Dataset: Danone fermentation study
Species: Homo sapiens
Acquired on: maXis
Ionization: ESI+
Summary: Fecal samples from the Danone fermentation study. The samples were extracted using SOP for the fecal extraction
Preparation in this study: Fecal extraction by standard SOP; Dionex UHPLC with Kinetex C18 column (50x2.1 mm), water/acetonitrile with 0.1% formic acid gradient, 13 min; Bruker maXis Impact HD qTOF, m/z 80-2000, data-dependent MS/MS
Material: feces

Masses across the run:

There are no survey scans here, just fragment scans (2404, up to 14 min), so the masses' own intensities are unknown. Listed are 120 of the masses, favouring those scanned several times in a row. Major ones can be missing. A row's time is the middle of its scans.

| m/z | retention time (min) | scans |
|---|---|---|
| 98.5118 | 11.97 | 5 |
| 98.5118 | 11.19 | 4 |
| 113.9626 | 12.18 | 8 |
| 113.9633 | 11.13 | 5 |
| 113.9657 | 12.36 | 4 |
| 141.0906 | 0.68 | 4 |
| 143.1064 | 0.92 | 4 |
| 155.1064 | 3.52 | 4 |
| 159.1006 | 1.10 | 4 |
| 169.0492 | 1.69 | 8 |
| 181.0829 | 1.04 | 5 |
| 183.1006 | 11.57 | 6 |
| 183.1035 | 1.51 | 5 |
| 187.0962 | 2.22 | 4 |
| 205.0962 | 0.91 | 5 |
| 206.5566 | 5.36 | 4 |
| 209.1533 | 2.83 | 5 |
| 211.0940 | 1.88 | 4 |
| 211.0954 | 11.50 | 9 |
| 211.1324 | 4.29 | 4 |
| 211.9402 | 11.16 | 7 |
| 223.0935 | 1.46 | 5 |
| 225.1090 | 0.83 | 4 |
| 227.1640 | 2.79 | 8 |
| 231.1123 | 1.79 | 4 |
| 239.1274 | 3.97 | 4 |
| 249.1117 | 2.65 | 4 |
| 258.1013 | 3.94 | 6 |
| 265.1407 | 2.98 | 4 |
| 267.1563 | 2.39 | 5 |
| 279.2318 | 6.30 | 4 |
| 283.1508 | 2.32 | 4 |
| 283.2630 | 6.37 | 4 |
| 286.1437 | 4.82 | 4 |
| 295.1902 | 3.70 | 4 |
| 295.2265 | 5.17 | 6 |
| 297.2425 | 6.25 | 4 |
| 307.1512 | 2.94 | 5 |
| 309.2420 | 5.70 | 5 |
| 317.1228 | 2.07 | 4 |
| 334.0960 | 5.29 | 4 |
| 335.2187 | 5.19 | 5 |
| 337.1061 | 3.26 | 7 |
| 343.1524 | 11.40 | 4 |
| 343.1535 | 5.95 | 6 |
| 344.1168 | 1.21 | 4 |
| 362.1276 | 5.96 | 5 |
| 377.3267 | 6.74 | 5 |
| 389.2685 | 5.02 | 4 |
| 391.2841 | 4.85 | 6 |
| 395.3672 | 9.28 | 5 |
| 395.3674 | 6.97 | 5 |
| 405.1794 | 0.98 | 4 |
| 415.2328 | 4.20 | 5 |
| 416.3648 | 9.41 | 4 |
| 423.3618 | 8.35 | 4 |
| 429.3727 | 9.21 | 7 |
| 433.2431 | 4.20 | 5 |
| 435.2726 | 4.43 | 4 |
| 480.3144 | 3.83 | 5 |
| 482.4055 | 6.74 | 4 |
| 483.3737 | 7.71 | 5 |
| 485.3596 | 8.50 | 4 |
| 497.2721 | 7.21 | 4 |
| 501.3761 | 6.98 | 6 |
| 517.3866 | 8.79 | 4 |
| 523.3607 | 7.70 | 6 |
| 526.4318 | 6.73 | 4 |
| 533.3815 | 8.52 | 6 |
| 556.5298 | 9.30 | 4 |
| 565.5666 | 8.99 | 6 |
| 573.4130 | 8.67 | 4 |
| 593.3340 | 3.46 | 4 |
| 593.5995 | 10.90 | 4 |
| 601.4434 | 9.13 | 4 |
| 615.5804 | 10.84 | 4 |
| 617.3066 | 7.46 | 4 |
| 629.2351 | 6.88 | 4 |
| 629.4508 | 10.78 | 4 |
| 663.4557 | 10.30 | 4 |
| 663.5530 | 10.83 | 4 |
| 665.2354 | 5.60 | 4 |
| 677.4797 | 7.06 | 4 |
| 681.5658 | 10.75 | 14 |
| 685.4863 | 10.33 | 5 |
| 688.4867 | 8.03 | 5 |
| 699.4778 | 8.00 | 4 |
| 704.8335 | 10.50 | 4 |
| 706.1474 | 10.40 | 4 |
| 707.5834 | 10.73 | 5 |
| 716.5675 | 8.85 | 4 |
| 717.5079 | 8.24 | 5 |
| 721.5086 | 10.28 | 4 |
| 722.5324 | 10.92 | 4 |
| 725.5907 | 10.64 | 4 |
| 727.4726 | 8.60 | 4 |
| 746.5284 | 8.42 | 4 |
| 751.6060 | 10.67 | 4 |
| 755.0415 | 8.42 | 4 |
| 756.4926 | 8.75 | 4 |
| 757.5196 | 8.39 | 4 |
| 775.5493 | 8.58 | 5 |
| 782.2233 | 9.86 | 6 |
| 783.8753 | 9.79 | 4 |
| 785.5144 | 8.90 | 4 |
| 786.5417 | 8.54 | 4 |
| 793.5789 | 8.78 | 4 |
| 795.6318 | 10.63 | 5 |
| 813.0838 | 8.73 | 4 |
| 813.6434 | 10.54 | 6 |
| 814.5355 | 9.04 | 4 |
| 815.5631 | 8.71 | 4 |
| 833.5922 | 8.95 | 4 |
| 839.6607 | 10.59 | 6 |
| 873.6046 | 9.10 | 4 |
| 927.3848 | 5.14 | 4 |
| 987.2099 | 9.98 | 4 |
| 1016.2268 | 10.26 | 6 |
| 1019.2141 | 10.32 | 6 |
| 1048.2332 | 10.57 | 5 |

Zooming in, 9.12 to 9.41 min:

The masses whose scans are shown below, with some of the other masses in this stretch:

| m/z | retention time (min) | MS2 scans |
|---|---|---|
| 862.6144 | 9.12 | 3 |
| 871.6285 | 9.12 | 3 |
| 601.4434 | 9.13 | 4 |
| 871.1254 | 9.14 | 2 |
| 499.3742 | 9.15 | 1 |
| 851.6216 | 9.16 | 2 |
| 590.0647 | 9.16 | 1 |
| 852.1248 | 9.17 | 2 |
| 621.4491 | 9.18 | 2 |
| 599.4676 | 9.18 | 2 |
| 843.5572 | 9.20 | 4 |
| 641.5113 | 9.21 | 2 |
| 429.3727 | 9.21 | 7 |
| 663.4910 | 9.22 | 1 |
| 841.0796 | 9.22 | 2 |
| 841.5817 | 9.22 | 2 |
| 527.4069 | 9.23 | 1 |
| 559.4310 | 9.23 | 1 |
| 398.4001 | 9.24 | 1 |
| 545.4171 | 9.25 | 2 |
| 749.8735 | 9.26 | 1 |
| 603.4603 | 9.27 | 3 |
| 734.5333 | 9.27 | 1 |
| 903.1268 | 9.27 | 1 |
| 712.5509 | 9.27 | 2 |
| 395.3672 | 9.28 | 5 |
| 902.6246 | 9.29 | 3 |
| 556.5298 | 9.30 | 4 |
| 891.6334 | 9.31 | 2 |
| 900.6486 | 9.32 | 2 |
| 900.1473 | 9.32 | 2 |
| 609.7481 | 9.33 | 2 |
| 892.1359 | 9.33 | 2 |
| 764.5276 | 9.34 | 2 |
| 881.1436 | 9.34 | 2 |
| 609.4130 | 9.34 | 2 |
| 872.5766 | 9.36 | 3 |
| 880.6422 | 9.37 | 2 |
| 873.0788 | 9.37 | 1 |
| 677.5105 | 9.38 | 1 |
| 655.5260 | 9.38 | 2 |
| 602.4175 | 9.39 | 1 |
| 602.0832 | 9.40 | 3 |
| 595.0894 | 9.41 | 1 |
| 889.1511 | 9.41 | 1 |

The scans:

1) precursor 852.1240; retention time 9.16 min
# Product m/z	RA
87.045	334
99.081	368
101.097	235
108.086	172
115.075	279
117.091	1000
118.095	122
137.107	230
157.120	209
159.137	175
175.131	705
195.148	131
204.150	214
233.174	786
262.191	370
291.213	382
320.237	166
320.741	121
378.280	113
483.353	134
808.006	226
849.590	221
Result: Low-mass fragments fit 137.107 C8H13N2+, 101.097 C6H13O+, 99.081 C6H11O+, 87.045 C4H7O2+. No confident formula. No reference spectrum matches.

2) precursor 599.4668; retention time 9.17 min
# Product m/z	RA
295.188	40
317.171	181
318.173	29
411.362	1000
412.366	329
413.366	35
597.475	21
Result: Best ion formula, uncertain: C38H63O5+. This scan alone may not settle the call. Estimated probability 0.71.
Peak assignments: 411.362 = C29H47O+

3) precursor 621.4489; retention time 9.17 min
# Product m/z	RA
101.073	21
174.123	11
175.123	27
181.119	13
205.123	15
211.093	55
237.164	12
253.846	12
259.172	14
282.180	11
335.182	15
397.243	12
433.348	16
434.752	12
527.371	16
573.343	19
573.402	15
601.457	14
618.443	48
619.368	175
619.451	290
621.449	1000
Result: Best ion formula, uncertain: C38H62NaO5+. This ion alone may not settle the call.

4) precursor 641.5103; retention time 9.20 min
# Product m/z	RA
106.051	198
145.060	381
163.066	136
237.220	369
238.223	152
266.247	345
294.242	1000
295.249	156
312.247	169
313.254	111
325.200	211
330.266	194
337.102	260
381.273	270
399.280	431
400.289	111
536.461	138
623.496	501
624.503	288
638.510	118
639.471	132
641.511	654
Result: Ion C36H69N2O7+, likely [M+H]+ of C36H68N2O7; structure open. Estimated probability 0.95. Class: Carboxylic acids and derivatives.
Chance of each structure for C36H68N2O7 [M+H]+: Topostin D (D640), CCCCCCCCCCCCCC(CC(=O)NCC(=O)NC(CO)C(=O)O)OC(=O)CCCCCCCCCCCC(C)C: 14% | CC(C)CCCCCCCCCCCC(=O)OC(CCCCCCCCCCC(C)C)CC(=O)NCC(=O)NC(CO)C(=O)O: 14% | NAGlySer 15:0/16:0, CCCCCCCCCCCCCCC(=O)OC(CCCCCCCC)CCCCCCC(=O)NCC(=O)NC(CO)C(=O)O: 4% | none of these: 68%
Peak assignments: 641.511 = C36H69N2O7+ (precursor) | 624.503 = C36H68N2O6+• | 623.496 = C36H67N2O6+ | 381.273 = C21H37N2O4+ | 330.266 = C21H34N2O+• | 325.200 = C18H29O5+ | 294.242 = C18H32NO2+ | 266.247 = C17H32NO+ | 237.220 = C16H29O+ | 145.060 = C5H9N2O3+ | 106.051 = C3H8NO3+

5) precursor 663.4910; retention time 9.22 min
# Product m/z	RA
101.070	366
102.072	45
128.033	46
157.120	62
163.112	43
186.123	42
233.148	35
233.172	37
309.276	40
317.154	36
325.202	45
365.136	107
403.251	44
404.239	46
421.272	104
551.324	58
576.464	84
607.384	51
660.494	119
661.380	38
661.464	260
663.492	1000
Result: Comes out with scan 4, and the two masses fit one molecule, C36H68N2O7, as [M+H]+ there and [M+Na]+ here. So this ion is probably C36H68N2NaO7+.

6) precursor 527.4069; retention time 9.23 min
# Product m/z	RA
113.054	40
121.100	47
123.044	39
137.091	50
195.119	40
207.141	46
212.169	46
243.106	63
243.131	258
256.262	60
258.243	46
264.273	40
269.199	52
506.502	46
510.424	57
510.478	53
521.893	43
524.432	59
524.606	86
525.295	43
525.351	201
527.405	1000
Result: Low-mass fragments fit 121.100 C9H13+. No confident formula. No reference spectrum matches.

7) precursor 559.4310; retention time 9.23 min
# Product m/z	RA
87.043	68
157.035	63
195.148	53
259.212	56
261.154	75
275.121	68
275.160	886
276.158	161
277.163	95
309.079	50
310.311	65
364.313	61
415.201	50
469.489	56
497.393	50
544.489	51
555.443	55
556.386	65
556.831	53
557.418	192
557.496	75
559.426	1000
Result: Low-mass fragments fit 87.043 C4H7O2+. Candidate ion formulas, none certain: C30H59N2O7+ 0.11. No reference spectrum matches.

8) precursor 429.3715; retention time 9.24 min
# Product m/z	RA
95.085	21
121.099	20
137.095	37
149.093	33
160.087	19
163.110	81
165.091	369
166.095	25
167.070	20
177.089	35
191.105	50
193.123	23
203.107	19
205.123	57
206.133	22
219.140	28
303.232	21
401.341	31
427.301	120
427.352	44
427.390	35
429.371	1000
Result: Ion formula C29H49O2+; adduct and structure open. This scan alone may not settle the call. Estimated probability 0.97.
Peak assignments: 429.371 = C29H49O2+ (precursor) | 401.341 = C27H45O2+ | 303.232 = C20H31O2+ | 203.107 = C13H15O2+ | 191.105 = C12H15O2+ | 165.091 = C10H13O2+ | 137.095 = C9H13O+ | 95.085 = C7H11+

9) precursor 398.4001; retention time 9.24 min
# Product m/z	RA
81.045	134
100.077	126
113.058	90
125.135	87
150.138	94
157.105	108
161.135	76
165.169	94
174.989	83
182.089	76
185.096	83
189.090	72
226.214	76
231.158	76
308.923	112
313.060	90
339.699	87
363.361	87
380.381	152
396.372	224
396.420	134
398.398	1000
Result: Best ion formula, uncertain: C25H52NO2+. This scan alone may not settle the call.

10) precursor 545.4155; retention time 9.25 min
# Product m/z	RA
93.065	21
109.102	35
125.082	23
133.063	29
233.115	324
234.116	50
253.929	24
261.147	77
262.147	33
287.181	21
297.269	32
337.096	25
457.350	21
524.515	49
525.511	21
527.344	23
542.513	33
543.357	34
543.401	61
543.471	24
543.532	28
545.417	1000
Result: No confident formula. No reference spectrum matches.

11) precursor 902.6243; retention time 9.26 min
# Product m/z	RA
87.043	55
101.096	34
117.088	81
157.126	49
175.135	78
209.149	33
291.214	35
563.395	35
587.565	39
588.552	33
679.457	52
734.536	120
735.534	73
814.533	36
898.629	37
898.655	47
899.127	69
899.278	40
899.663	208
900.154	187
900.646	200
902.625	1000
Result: Low-mass fragments fit 101.096 C6H13O+, 87.043 C4H7O2+. No confident formula. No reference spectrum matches.

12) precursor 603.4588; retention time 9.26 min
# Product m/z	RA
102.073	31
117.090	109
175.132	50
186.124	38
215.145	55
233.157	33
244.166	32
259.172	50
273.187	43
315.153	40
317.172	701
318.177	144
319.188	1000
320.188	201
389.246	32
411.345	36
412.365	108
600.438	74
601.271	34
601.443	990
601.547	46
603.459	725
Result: Best ion formula, uncertain: C35H64NaO6+. Estimated probability 0.61.
Chance of each structure for C35H64O6 [M+Na]+: Longifolicin, CCCCCCCCCCCCCCC(O)C1CCC(C(O)CCC(O)CCCCCCCC2=CC(C)OC2=O)O1: 4% | Corossoline, CCCCCCCCCCCCC(O)C1CCC(C(O)CCCCC(O)CCCCCCCC2=CC(C)OC2=O)O1: 3% | 4-deoxyannoreticuin, CCCCCCCCCCCCC(O)C1CCC(C(O)CCCCCC(O)CCCCCCC2=CC(C)OC2=O)O1: 3% | none of these: 90%
Peak assignments: 603.459 = C35H64NaO6+ (precursor) | 319.188 = C17H28NaO4+ | 175.132 = C9H19O3+ | 117.090 = C6H13O2+

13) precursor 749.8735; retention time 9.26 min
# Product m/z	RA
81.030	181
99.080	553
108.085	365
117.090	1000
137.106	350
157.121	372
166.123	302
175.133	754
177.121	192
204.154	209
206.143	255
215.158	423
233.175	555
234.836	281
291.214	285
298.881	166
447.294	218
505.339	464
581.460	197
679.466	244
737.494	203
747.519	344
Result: Low-mass fragments fit 166.123 C10H16NO+, 99.080 C6H11O+. No confident formula. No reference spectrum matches.

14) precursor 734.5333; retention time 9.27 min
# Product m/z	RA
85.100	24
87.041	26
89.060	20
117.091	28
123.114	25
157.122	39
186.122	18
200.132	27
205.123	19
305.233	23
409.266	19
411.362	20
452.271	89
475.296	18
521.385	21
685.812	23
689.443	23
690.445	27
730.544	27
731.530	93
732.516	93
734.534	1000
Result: Ion formula C44H73NNaO6+; adduct and structure open. This ion alone may not settle the call.

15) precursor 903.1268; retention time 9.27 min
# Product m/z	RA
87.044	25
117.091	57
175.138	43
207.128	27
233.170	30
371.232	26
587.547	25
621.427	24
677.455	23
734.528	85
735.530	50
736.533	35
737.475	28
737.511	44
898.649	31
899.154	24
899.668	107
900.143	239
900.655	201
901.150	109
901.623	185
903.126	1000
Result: Low-mass fragments fit 117.091 C6H13O2+, 87.044 C4H7O2+. No confident formula. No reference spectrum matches.

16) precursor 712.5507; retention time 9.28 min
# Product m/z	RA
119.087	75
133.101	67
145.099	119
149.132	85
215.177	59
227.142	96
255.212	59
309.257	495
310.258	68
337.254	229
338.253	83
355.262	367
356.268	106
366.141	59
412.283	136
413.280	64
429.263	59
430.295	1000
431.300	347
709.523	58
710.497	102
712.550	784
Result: Ion C44H74NO6+, likely [M+H]+ of C44H73NO6; structure open. Estimated probability 0.89. Class: Steroids and steroid derivatives.
Chance of each structure for C44H73NO6 [M+H]+: CCCCCCCCC=CCCCCCCCC(=O)OC1CCC2(C)C(CCC3C2CC(=O)C2(C)C(C(C)CCC(=O)NCC(=O)O)CCC32)C1 (in silico): 16% | none of these: 84%
Peak assignments: 712.550 = C44H74NO6+ (precursor) | 430.295 = C26H40NO4+ | 429.263 = C26H37O5+ | 412.283 = C26H38NO3+ | 355.262 = C24H35O2+ | 338.253 = C16H36NO6+ | 309.257 = C23H33+ | 227.142 = C16H19O+ | 149.132 = C11H17+ | 133.101 = C10H13+

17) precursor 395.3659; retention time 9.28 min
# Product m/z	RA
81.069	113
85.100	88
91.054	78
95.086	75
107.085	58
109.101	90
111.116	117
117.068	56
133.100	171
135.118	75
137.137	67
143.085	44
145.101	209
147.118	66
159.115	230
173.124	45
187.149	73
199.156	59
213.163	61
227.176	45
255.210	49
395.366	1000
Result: Best ion formula, uncertain: C29H47+.

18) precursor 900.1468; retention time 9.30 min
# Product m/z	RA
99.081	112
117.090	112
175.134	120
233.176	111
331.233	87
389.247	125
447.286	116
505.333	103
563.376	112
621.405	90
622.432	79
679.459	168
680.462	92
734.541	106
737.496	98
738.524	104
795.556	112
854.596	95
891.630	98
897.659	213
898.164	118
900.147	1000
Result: Low-mass fragments fit 99.081 C6H11O+. No confident formula. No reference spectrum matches.

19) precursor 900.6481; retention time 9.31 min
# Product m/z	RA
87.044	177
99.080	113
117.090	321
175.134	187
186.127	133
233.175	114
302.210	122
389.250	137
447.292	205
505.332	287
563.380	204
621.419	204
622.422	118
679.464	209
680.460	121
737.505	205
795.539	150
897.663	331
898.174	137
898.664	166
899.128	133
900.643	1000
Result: Low-mass fragments fit 99.080 C6H11O+, 87.044 C4H7O2+. No confident formula. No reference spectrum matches.

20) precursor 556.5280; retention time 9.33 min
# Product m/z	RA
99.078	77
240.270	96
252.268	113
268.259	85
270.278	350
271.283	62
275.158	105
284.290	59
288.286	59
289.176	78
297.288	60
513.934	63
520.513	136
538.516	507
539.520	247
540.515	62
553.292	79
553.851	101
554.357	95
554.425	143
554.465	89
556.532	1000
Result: Best ion formula, uncertain: C34H70NO4+.

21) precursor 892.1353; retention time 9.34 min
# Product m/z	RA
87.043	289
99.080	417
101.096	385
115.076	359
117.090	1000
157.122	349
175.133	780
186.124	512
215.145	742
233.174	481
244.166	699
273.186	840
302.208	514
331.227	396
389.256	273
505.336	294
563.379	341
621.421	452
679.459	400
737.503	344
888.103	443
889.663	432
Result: Low-mass fragments fit 115.076 C6H11O2+, 99.080 C6H11O+, 87.043 C4H7O2+. No confident formula. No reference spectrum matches.

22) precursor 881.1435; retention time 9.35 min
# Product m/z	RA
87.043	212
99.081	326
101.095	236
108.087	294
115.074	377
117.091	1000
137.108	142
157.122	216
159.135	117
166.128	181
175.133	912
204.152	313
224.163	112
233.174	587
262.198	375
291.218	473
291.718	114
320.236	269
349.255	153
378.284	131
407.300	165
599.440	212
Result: Low-mass fragments fit 157.122 C9H17O2+, 87.043 C4H7O2+. No confident formula. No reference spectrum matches.

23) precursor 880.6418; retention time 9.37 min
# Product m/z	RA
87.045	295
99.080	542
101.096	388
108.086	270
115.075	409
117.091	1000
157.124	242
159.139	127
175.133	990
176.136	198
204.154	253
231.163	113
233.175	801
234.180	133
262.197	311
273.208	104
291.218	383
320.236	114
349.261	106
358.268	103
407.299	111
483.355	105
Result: Low-mass fragments fit 117.091 C6H13O2+, 101.096 C6H13O+, 87.045 C4H7O2+. No confident formula. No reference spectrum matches.

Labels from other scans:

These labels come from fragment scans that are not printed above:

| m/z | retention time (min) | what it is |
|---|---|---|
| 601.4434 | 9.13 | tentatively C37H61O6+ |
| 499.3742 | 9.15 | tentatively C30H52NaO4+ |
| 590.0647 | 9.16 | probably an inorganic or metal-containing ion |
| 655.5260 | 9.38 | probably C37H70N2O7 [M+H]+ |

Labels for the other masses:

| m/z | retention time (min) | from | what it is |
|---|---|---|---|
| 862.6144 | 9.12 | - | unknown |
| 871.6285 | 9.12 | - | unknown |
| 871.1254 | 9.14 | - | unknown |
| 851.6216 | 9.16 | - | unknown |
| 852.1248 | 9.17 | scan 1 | unknown |
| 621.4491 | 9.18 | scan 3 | tentatively C38H62NaO5+ |
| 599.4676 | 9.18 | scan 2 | tentatively C38H63O5+ |
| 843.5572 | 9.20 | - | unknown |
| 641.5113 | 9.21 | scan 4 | probably C36H68N2O7 [M+H]+ |
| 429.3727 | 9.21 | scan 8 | probably C29H49O2+ |
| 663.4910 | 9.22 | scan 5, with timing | probably [M+Na]+ of the molecule that gives 641.5113 (C36H68N2O7) |
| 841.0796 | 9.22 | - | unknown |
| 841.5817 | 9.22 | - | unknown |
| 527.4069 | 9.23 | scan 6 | unknown |
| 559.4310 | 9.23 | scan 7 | unknown |
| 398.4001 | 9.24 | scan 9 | tentatively C25H52NO2+ |
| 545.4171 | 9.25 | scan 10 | unknown |
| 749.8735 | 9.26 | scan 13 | unknown |
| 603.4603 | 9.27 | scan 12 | tentatively C35H64NaO6+ |
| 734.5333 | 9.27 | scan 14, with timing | probably [M+Na]+ of the molecule that gives 712.5509 (C44H73NO6) |
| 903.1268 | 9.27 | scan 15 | unknown |
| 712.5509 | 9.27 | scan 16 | probably C44H73NO6 [M+H]+ |
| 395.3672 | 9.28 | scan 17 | tentatively C29H47+ |
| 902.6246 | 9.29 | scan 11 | unknown |
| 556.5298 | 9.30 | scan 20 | tentatively C34H70NO4+ |
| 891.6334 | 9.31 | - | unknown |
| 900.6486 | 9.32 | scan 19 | unknown |
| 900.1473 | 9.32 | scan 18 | unknown |
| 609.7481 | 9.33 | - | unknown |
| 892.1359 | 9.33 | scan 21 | unknown |
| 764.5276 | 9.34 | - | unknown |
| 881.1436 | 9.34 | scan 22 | unknown |
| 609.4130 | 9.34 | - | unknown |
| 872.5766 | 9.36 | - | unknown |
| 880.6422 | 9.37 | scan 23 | unknown |
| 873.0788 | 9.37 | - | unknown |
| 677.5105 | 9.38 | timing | probably [M+Na]+ of the molecule that gives 655.5260 (C37H70N2O7) |
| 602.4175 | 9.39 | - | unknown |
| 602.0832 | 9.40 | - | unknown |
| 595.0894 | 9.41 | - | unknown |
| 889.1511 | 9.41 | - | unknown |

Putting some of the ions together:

- At 9.21 min, 2 masses probably come from one molecule, C36H68N2O7: 641.5113 [M+H]+ and 663.4910 [M+Na]+.
- At 9.27 min, 2 masses probably come from one molecule, C44H73NO6: 712.5509 [M+H]+ and 734.5333 [M+Na]+.
- At 9.38 min, 2 masses probably come from one molecule, C37H70N2O7: 655.5260 [M+H]+ and 677.5105 [M+Na]+.